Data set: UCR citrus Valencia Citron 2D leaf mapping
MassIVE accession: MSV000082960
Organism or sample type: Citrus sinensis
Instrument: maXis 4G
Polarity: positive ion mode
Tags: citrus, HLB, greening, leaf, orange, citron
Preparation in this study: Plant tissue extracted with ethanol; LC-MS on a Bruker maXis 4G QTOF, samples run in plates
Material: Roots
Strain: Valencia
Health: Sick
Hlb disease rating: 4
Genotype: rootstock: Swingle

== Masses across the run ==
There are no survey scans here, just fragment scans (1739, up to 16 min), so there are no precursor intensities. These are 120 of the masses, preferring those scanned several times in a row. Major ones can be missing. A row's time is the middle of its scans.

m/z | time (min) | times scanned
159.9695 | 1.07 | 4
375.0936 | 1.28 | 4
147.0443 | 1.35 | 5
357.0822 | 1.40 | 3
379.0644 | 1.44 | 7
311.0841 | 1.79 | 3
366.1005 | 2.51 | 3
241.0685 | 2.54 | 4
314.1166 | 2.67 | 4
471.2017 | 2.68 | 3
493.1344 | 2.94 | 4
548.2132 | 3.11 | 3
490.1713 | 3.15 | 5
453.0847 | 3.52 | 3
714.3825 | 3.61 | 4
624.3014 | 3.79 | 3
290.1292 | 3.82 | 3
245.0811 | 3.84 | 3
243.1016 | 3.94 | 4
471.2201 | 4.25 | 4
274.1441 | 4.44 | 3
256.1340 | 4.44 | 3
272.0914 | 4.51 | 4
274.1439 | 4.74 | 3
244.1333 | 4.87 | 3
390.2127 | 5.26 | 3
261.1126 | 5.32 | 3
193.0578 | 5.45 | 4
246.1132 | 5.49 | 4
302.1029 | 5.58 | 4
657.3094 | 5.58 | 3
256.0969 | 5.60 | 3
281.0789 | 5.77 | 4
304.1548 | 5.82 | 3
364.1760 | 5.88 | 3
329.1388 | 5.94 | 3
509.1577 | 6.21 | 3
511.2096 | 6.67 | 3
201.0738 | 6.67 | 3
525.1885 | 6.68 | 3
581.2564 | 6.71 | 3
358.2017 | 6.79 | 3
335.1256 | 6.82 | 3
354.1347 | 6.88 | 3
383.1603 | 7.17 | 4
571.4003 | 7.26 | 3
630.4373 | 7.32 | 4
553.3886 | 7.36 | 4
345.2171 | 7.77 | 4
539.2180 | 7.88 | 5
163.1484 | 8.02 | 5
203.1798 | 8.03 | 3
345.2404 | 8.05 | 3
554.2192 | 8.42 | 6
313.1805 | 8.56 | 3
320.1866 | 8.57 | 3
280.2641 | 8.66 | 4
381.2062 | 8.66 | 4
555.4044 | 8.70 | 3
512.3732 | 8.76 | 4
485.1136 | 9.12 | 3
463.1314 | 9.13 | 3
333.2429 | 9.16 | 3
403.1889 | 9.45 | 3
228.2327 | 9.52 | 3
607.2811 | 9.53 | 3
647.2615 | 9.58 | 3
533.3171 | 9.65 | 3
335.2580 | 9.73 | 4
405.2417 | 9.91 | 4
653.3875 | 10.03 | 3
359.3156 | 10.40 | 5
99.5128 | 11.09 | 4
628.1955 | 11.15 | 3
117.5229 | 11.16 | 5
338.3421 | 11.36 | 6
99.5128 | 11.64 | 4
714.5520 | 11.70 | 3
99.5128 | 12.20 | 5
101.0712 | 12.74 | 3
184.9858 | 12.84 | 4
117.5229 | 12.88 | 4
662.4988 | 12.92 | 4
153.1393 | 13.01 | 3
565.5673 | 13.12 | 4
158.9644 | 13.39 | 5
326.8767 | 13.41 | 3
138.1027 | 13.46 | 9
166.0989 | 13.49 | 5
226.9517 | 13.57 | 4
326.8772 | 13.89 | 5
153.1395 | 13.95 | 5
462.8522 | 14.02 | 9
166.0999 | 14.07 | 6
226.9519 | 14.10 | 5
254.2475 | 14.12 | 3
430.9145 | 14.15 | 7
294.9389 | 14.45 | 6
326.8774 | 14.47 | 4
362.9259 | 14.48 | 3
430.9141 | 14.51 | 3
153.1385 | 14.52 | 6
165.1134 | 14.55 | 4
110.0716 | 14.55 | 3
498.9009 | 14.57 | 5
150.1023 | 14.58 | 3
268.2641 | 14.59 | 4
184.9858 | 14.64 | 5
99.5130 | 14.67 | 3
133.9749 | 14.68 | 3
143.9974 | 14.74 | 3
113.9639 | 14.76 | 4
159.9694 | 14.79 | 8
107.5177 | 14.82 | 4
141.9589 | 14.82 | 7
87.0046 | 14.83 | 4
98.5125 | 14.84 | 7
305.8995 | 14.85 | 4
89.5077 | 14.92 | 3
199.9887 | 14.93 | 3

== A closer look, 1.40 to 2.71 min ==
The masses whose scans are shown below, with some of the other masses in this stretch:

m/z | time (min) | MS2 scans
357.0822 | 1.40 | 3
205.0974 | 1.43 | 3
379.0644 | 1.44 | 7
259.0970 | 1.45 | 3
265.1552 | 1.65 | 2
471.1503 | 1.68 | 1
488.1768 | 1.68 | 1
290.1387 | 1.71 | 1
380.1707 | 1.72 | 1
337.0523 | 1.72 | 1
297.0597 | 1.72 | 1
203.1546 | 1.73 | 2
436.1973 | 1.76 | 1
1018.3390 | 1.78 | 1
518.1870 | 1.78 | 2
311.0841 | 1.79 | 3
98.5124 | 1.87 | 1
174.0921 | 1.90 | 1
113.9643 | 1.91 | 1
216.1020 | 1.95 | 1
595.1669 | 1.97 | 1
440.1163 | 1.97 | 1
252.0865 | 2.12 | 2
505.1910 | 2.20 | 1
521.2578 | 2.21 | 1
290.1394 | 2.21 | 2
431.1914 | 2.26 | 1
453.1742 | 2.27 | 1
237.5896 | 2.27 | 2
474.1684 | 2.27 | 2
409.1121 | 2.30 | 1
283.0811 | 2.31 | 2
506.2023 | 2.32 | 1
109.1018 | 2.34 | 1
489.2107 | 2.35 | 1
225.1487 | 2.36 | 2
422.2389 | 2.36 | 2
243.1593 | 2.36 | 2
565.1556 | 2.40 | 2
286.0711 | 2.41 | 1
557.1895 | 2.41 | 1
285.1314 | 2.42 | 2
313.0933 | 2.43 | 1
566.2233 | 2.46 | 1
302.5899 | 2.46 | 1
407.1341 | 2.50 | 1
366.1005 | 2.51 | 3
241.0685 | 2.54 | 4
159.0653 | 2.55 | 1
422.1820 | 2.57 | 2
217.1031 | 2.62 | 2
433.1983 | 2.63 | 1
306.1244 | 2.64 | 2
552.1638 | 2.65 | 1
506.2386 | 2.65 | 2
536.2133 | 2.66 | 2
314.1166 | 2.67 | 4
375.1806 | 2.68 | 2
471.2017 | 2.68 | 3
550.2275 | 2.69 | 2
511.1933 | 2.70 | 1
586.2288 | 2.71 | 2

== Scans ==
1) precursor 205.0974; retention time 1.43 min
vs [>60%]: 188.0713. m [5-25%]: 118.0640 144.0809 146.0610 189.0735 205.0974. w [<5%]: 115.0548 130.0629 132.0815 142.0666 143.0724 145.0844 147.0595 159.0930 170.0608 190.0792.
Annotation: Tryptophan, C11H12N2O2, [M+H]+, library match (level 2). SMILES NC(Cc1c[nH]c2ccccc12)C(=O)O Alternative with the same formula: O=C(O)CNCc1c[nH]c2ccccc12. Compound class: Organoheterocyclic compounds / Indoles and derivatives.
Annotated peaks:
- m/z 205.0974 C11H13N2O2+ (precursor)
- m/z 188.0713 C11H10NO2+
- m/z 170.0608 C11H8NO+
- m/z 146.0610 C9H8NO+
- m/z 144.0809 C10H10N+
- m/z 132.0815 C9H10N+

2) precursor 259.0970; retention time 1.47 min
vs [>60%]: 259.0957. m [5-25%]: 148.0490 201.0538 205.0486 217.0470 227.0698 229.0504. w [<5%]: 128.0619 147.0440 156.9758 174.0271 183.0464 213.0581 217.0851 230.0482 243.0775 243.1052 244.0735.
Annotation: The ion is C15H15O4+. Confidence 1.00.
Annotated peaks:
- m/z 259.0957 C15H15O4+ (precursor)
- m/z 244.0735 C14H12O4+•
- m/z 229.0504 C13H9O4+
- m/z 227.0698 C14H11O3+
- m/z 217.0851 C13H13O3+
- m/z 201.0538 C12H9O3+
- m/z 147.0440 C9H7O2+
- m/z 128.0619 C10H8+•
Structure candidates for C15H14O4 [M+H]+, most likely first:
- 5-Methoxyseselin, COc1cc2c(c3oc(=O)ccc13)C=CC(C)(C)O2 0.07
- 5-methoxy-2,2-dimethylpyrano[3,2-h]chromen-9-one, COc1cc2ccc(=O)oc2c2c1C=CC(C)(C)O2 0.07
- 4-methoxy-8,8-dimethylpyrano[2,3-f]chromen-2-one, COc1cc(=O)oc2c3c(ccc12)OC(C)(C)C=C3 0.05
- Xanthoxyletin, COc1c2c(cc3oc(=O)ccc13)OC(C)(C)C=C2 0.05
- Alloxanthoxyletin, COc1cc2oc(=O)ccc2c2c1C=CC(C)(C)O2 0.05
- something else 0.71

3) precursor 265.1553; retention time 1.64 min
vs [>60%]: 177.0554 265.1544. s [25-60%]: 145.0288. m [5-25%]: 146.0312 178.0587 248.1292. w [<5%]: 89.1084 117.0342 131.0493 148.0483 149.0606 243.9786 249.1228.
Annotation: C14H20N2O3, seen as [M+H]+. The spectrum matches Feruloylputrescine, COc1cc(C=CC(=O)NCCCCN)ccc1O (MSI level 2). Belongs to Phenylpropanoids and polyketides > Cinnamic acids and derivatives.
Annotated peaks:
- m/z 265.1544 C14H21N2O3+ (precursor)
- m/z 248.1292 C14H18NO3+
- m/z 177.0554 C10H9O3+ feruloyl acylium
- m/z 149.0606 C9H9O2+
- m/z 145.0288 C9H5O2+
- m/z 117.0342 C8H5O+
- m/z 89.1084 C4H13N2+

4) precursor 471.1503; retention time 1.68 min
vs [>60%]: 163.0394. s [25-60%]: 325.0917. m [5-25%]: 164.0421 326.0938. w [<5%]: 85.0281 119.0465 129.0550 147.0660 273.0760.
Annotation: Likely formula C21H26O12 ([M+H]+, ion C21H27O12+). Confidence 0.98.
Annotated peaks:
- m/z 325.0917 C15H17O8+
- m/z 163.0394 C9H7O3+
- m/z 129.0550 C6H9O3+
- m/z 85.0281 C4H5O2+
Structure candidates for C21H26O12 [M+H]+, most likely first:
- CC1OC(OCC2OC(Oc3ccc4ccc(=O)oc4c3)C(O)C(O)C2O)C(O)C(O)C1O 0.43
- CC1OC(OC2C(Oc3ccc4ccc(=O)oc4c3)OC(CO)C(O)C2O)C(O)C(O)C1O 0.06
- something else 0.51

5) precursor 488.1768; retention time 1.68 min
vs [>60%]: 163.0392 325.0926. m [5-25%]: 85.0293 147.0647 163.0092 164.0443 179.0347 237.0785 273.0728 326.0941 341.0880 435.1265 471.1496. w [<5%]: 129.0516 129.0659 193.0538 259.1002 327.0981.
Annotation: Elutes with scan 4, and the two masses fit one molecule, C21H26O12, as [M+H]+ there and [M+NH4]+ here. [M+NH4]+ of C21H26O12; a weak lead is CC1OC(OCC2OC(Oc3ccc4ccc(=O)oc4c3)C(O)C(O)C2O)C(O)C(O)C1O or something close to it. Confidence 0.51. Likely class: Coumarins and derivatives.
Annotated peaks:
- m/z 471.1496 C21H27O12+
- m/z 341.0880 C15H17O9+
- m/z 325.0926 C15H17O8+
- m/z 179.0347 C9H7O4+
- m/z 163.0392 C9H7O3+
- m/z 147.0647 C6H11O4+
- m/z 85.0293 C4H5O2+

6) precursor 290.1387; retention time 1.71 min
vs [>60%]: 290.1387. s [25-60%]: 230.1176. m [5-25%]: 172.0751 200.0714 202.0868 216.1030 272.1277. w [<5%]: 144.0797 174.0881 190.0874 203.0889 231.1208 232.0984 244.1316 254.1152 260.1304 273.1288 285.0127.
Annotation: Likely formula C16H19NO4 ([M+H]+, ion C16H20NO4+). Confidence 0.98. Likely class: Quinolines and derivatives.
Annotated peaks:
- m/z 290.1387 C16H20NO4+ (precursor)
- m/z 272.1277 C16H18NO3+
- m/z 230.1176 C14H16NO2+
- m/z 216.1030 C13H14NO2+
- m/z 202.0868 C12H12NO2+
- m/z 200.0714 C12H10NO2+
- m/z 172.0751 C11H10NO+

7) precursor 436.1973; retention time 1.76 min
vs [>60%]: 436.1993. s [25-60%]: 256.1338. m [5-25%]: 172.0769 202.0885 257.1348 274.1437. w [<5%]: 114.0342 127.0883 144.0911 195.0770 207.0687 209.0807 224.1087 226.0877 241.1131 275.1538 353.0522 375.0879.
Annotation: The ion is C22H30NO8+. Confidence 0.91.
Annotated peaks:
- m/z 436.1993 C22H30NO8+ (precursor)
- m/z 274.1437 C16H20NO3+
- m/z 256.1338 C16H18NO2+
- m/z 209.0807 C11H13O4+

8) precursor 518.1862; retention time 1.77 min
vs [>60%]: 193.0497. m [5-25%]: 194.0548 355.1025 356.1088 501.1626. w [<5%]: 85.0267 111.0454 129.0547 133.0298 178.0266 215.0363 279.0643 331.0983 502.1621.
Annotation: Likely formula C22H28O13 ([M+NH4]+, ion C22H32NO13+). Confidence 1.00. Likely class: Coumarins and derivatives.
Annotated peaks:
- m/z 501.1626 C22H29O13+
- m/z 355.1025 C16H19O9+
- m/z 193.0497 C10H9O4+
Structure candidates for C22H28O13 [M+NH4]+, most likely first:
- COc1cc2ccc(=O)oc2cc1OC1OC(COC2OC(C)C(O)C(O)C2O)C(O)C(O)C1O 0.19
- COc1cc2oc(=O)ccc2cc1OC1OC(COC2OC(C)C(O)C(O)C2O)C(O)C(O)C1O (in silico) 0.03
- something else 0.78

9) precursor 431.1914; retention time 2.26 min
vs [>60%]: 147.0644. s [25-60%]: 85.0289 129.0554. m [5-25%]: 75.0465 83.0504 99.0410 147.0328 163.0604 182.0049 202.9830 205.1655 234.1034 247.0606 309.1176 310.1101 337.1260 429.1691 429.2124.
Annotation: Ion formula probably C20H31O10+. Confidence 0.83.
Annotated peaks:
- m/z 309.1176 C12H21O9+
- m/z 163.0604 C6H11O5+
- m/z 147.0644 C6H11O4+
- m/z 129.0554 C6H9O3+
- m/z 85.0289 C4H5O2+

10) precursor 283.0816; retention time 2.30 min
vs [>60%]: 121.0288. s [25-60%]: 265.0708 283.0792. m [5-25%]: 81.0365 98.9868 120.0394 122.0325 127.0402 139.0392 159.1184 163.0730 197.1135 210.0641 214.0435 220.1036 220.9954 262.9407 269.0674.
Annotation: Likely formula C13H14O7 ([M+H]+, ion C13H15O7+). A better scan would help confirm this. Confidence 0.74.
Annotated peaks:
- m/z 283.0792 C13H15O7+ (precursor)
- m/z 265.0708 C13H13O6+
- m/z 139.0392 C7H7O3+
- m/z 121.0288 C7H5O2+

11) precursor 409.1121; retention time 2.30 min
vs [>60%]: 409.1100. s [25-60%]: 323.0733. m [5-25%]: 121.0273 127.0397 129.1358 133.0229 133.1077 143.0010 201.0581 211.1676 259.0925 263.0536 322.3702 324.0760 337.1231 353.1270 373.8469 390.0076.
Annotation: Ion formula probably C17H22NaO10+. A better scan would help confirm this.

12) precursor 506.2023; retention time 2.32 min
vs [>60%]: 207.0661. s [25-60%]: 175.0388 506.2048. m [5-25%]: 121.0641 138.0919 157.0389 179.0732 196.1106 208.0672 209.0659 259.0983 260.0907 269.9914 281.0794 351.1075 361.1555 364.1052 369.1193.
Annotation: Likely formula C25H31NO10 ([M+H]+, ion C25H32NO10+). Confidence 0.92.
Annotated peaks:
- m/z 506.2048 C25H32NO10+ (precursor)
- m/z 369.1193 C17H21O9+
- m/z 351.1075 C17H19O8+
- m/z 260.0907 C14H14NO4+
- m/z 259.0983 C18H13NO+•
- m/z 209.0659 C7H13O7+
- m/z 207.0661 C11H11O4+
- m/z 175.0388 C10H7O3+
- m/z 138.0919 C8H12NO+
- m/z 121.0641 C8H9O+
Structure candidates for C25H31NO10 [M+H]+, most likely first:
- COc1cc(C=CC(=O)OCC2OC(Oc3ccc(CCN)cc3)C(O)C(O)C2O)cc(OC)c1O (in silico) 0.19
- something else 0.81

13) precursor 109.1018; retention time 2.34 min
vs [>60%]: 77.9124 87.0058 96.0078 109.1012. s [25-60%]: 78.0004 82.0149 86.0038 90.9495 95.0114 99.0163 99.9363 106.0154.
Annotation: Ion formula probably C8H13+. Possibly formed in the source. Much of the strong signal is not assigned to this ion.

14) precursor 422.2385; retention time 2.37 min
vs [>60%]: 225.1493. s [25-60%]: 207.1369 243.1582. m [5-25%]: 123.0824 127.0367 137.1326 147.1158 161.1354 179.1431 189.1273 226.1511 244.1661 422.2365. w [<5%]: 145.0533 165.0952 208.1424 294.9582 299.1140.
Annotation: Likely formula C19H32O9 ([M+NH4]+, ion C19H36NO9+). A better scan would help confirm this. Confidence 0.91.
Annotated peaks:
- m/z 422.2365 C19H36NO9+ (precursor)
- m/z 243.1582 C13H23O4+
- m/z 225.1493 C13H21O3+
- m/z 189.1273 C13H17O+
- m/z 179.1431 C12H19O+
- m/z 137.1326 C10H17+

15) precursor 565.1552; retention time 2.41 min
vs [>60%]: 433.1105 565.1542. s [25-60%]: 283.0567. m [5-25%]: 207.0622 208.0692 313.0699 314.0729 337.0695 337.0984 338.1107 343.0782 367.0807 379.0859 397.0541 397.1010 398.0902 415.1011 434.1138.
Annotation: Likely formula C26H28O14 ([M+H]+, ion C26H29O14+).

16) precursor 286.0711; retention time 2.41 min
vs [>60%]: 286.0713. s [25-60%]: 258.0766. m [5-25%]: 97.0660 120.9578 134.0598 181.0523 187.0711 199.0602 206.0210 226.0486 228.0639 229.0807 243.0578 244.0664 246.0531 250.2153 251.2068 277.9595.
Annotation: Ion formula probably C15H12NO5+.

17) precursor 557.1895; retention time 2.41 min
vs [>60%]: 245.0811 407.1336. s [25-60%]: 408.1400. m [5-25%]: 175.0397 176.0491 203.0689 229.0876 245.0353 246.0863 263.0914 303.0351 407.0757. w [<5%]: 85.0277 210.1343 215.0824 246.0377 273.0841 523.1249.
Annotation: Likely formula C25H32O14 ([M+H]+, ion C25H33O14+). Confidence 0.94. Likely class: Coumarins and derivatives.
Annotated peaks:
- m/z 408.1400 C20H24O9+•
- m/z 407.1336 C20H23O9+
- m/z 303.0351 C11H11O10+
- m/z 263.0914 C14H15O5+
- m/z 245.0811 C14H13O4+
- m/z 175.0397 C10H7O3+
- m/z 85.0277 C4H5O2+
Structure candidates for C25H32O14 [M+H]+, most likely first:
- CC1(C)Oc2ccc3ccc(=O)oc3c2C(OC2OCC(O)C(O)C2O)C1OC1OC(CO)C(O)C(O)C1O (in silico) 0.09
- CC1(C)Oc2ccc3ccc(=O)oc3c2C(O)C1OC1OC(COC2OCC(O)(CO)C2O)C(O)C(O)C1O 0.07
- CC(C)(OC1OC(COC2OCC(O)(CO)C2O)C(O)C(O)C1O)C1Oc2ccc3ccc(=O)oc3c2C1O 0.05
- something else 0.79

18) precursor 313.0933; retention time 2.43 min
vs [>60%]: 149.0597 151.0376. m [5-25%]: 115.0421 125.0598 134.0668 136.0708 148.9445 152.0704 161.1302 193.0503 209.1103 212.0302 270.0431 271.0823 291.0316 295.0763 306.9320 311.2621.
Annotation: Ion formula probably C14H17O8+. A better scan would help confirm this.

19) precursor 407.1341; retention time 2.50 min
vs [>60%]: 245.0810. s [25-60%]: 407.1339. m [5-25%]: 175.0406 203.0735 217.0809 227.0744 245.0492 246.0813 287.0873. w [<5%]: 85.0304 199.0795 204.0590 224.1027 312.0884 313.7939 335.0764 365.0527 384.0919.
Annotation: Likely formula C20H22O9 ([M+H]+, ion C20H23O9+). Confidence 0.84.
Annotated peaks:
- m/z 407.1339 C20H23O9+ (precursor)
- m/z 245.0810 C14H13O4+

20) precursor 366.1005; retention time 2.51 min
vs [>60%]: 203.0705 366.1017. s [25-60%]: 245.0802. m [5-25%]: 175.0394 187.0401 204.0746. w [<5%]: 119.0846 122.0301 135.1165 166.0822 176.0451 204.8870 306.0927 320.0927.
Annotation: The ion is C17H20NO6S+. Confidence 0.98. Likely class: Coumarins and derivatives.
Annotated peaks:
- m/z 366.1017 C17H20NO6S+ (precursor)
- m/z 245.0802 C14H13O4+
- m/z 203.0705 C12H11O3+
- m/z 187.0401 C11H7O3+
- m/z 175.0394 C10H7O3+

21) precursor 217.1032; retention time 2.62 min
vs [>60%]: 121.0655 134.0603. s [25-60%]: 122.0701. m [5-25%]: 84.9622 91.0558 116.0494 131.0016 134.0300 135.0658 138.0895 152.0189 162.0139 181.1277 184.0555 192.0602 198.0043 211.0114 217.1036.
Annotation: No confident match or formula.

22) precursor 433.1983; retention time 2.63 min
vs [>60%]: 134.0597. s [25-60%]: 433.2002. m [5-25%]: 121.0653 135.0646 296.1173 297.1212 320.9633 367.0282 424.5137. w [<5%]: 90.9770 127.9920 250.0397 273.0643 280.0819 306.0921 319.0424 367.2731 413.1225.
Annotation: Ion formula probably C22H29N2O7+. A better scan would help confirm this. Confidence 0.69.
Annotated peaks:
- m/z 433.2002 C22H29N2O7+ (precursor)
- m/z 280.0819 C13H14NO6+
- m/z 134.0597 C8H8NO+
- m/z 121.0653 C8H9O+
Structure candidates for C22H28N2O7 [M+H]+, most likely first:
- CNc1ccccc1C(=O)OCC1OC(Oc2ccc(CCN)cc2)C(O)C(O)C1O (in silico) 0.12
- something else 0.88

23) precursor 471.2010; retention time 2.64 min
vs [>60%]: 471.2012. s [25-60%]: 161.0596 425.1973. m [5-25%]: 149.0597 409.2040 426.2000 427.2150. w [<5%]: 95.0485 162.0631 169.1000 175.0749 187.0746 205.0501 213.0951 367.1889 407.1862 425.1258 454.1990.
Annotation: Tentative: Limonin (C26H30O8, [M+H]+), CC1(C)OC2CC(=O)OCC23C1CC(=O)C1(C)C3CCC2(C)C(c3ccoc3)OC(=O)C3OC321, or a close isomer. (Prenol lipids).
Annotated peaks:
- m/z 471.2012 C26H31O8+ (precursor)
- m/z 425.1973 C25H29O6+
- m/z 407.1862 C25H27O5+
- m/z 367.1889 C23H27O4+
- m/z 205.0501 C11H9O4+
- m/z 187.0746 C12H11O2+
- m/z 175.0749 C11H11O2+
- m/z 161.0596 C10H9O2+
- m/z 149.0597 C9H9O2+
- m/z 95.0485 C6H7O+

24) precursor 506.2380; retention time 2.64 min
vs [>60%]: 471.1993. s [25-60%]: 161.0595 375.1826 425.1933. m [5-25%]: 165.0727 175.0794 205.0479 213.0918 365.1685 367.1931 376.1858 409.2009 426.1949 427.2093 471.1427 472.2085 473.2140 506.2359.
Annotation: Ion formula probably C26H36NO9+. A better scan would help confirm this.

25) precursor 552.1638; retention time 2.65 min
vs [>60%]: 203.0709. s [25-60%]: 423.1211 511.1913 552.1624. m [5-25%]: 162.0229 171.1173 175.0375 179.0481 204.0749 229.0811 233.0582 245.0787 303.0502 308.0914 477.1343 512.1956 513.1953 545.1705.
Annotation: Likely formula C24H29N3O10S ([M+H]+, ion C24H30N3O10S+). Confidence 0.86. Likely class: Carboxylic acids and derivatives.
Annotated peaks:
- m/z 552.1624 C24H30N3O10S+ (precursor)
- m/z 477.1343 C22H25N2O8S+
- m/z 423.1211 C19H23N2O7S+
- m/z 245.0787 C12H11N3O3+•
- m/z 229.0811 C9H13N2O5+
- m/z 203.0709 C12H11O3+
- m/z 179.0481 C5H11N2O3S+
- m/z 175.0375 C8H5N3O2+•
- m/z 171.1173 C13H15+
- m/z 162.0229 C5H8NO3S+
Structure candidates for C24H29N3O10S [M+H]+, most likely first:
- CC1(C)Oc2ccc3ccc(=O)oc3c2C(SCC(NC(=O)CCC(N)C(=O)O)C(=O)NCC(=O)O)C1O (in silico) 0.16
- something else 0.84

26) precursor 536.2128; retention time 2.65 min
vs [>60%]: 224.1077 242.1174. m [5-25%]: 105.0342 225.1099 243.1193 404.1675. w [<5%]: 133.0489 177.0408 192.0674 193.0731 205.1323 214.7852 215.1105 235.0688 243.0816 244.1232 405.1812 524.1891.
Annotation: Ion formula probably C26H34NO11+. Confidence 0.68.
Annotated peaks:
- m/z 242.1174 C15H16NO2+
- m/z 224.1077 C15H14NO+
- m/z 105.0342 C7H5O+

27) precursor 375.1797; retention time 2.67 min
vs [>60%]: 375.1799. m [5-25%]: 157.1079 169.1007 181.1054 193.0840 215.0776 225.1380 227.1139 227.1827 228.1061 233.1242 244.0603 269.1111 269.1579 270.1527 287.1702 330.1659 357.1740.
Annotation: Ion formula probably C21H27O6+. A better scan would help confirm this.

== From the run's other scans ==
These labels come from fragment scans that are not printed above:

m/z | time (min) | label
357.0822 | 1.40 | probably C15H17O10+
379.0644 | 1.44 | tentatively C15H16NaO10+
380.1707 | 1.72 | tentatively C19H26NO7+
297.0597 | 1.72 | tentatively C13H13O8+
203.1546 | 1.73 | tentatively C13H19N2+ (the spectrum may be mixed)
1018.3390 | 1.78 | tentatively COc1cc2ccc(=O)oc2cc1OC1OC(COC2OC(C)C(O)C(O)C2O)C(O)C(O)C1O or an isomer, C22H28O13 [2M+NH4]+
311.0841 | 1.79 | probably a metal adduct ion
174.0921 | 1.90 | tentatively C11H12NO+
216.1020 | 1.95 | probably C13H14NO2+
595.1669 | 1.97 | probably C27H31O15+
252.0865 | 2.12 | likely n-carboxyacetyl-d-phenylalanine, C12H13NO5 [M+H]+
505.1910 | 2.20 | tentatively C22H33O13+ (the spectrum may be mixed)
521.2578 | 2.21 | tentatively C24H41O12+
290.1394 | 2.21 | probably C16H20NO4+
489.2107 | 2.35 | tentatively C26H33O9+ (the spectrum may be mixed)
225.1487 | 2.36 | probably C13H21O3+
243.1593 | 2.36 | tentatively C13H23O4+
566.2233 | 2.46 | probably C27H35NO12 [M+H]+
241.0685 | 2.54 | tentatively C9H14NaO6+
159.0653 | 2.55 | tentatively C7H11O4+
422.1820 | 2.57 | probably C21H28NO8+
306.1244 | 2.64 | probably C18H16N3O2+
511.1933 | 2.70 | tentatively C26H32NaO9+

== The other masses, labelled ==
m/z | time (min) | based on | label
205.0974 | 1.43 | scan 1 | putatively Tryptophan or an isomer, C11H12N2O2 [M+H]+
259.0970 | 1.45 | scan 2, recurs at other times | C15H15O4+ (perhaps background, or a peak's tail)
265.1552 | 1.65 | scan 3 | putatively Feruloylputrescine, C14H20N2O3 [M+H]+
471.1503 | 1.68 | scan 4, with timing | probably [M+H]+ of the molecule that gives 488.1768 (C21H26O12)
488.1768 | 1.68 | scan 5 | tentatively CC1OC(OCC2OC(Oc3ccc4ccc(=O)oc4c3)C(O)C(O)C2O)C(O)C(O)C1O or an isomer, C21H26O12 [M+NH4]+
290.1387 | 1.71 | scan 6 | probably C16H19NO4 [M+H]+
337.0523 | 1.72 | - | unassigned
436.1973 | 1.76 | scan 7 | C22H30NO8+
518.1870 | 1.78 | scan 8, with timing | probably [M+NH4]+ of the molecule that gives 1018.3390 (C22H28O13)
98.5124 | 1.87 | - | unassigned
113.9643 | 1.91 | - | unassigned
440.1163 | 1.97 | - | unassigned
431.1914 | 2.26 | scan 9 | tentatively C20H31O10+
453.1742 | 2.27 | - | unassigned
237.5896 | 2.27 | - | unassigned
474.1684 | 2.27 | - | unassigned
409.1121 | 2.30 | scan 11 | tentatively C17H22NaO10+
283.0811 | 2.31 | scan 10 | probably C13H14O7 [M+H]+
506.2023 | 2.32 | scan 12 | probably C25H31NO10 [M+H]+
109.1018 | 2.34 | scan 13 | tentatively C8H13+ (the spectrum may be mixed)
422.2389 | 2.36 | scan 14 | probably C19H32O9 [M+NH4]+
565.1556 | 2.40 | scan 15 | probably C26H28O14 [M+H]+
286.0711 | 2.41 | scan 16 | tentatively C15H12NO5+
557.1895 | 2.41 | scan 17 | probably C25H32O14 [M+H]+
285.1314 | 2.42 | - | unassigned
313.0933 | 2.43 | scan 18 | tentatively C14H17O8+
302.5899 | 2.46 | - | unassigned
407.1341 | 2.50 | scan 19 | probably C20H22O9 [M+H]+
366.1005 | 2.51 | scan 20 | C17H20NO6S+
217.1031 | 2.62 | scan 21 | unassigned
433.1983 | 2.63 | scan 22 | tentatively C22H29N2O7+
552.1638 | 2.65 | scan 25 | probably C24H29N3O10S [M+H]+
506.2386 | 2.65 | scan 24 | tentatively C26H36NO9+
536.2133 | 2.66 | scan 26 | tentatively C26H34NO11+
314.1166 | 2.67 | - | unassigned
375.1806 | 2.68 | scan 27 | tentatively C21H27O6+
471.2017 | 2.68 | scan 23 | tentatively Limonin or an isomer, C26H30O8 [M+H]+
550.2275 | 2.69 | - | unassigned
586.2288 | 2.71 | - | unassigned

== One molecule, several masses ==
- At 1.68 min, 2 masses probably come from one molecule, tentatively CC1OC(OCC2OC(Oc3ccc4ccc(=O)oc4c3)C(O)C(O)C2O)C(O)C(O)C1O or an isomer (C21H26O12): 488.1768 [M+NH4]+ and 471.1503 [M+H]+.
- At 1.78 min, 2 masses probably come from one molecule, tentatively COc1cc2ccc(=O)oc2cc1OC1OC(COC2OC(C)C(O)C(O)C2O)C(O)C(O)C1O or an isomer (C22H28O13): 1018.3390 [2M+NH4]+ and 518.1870 [M+NH4]+.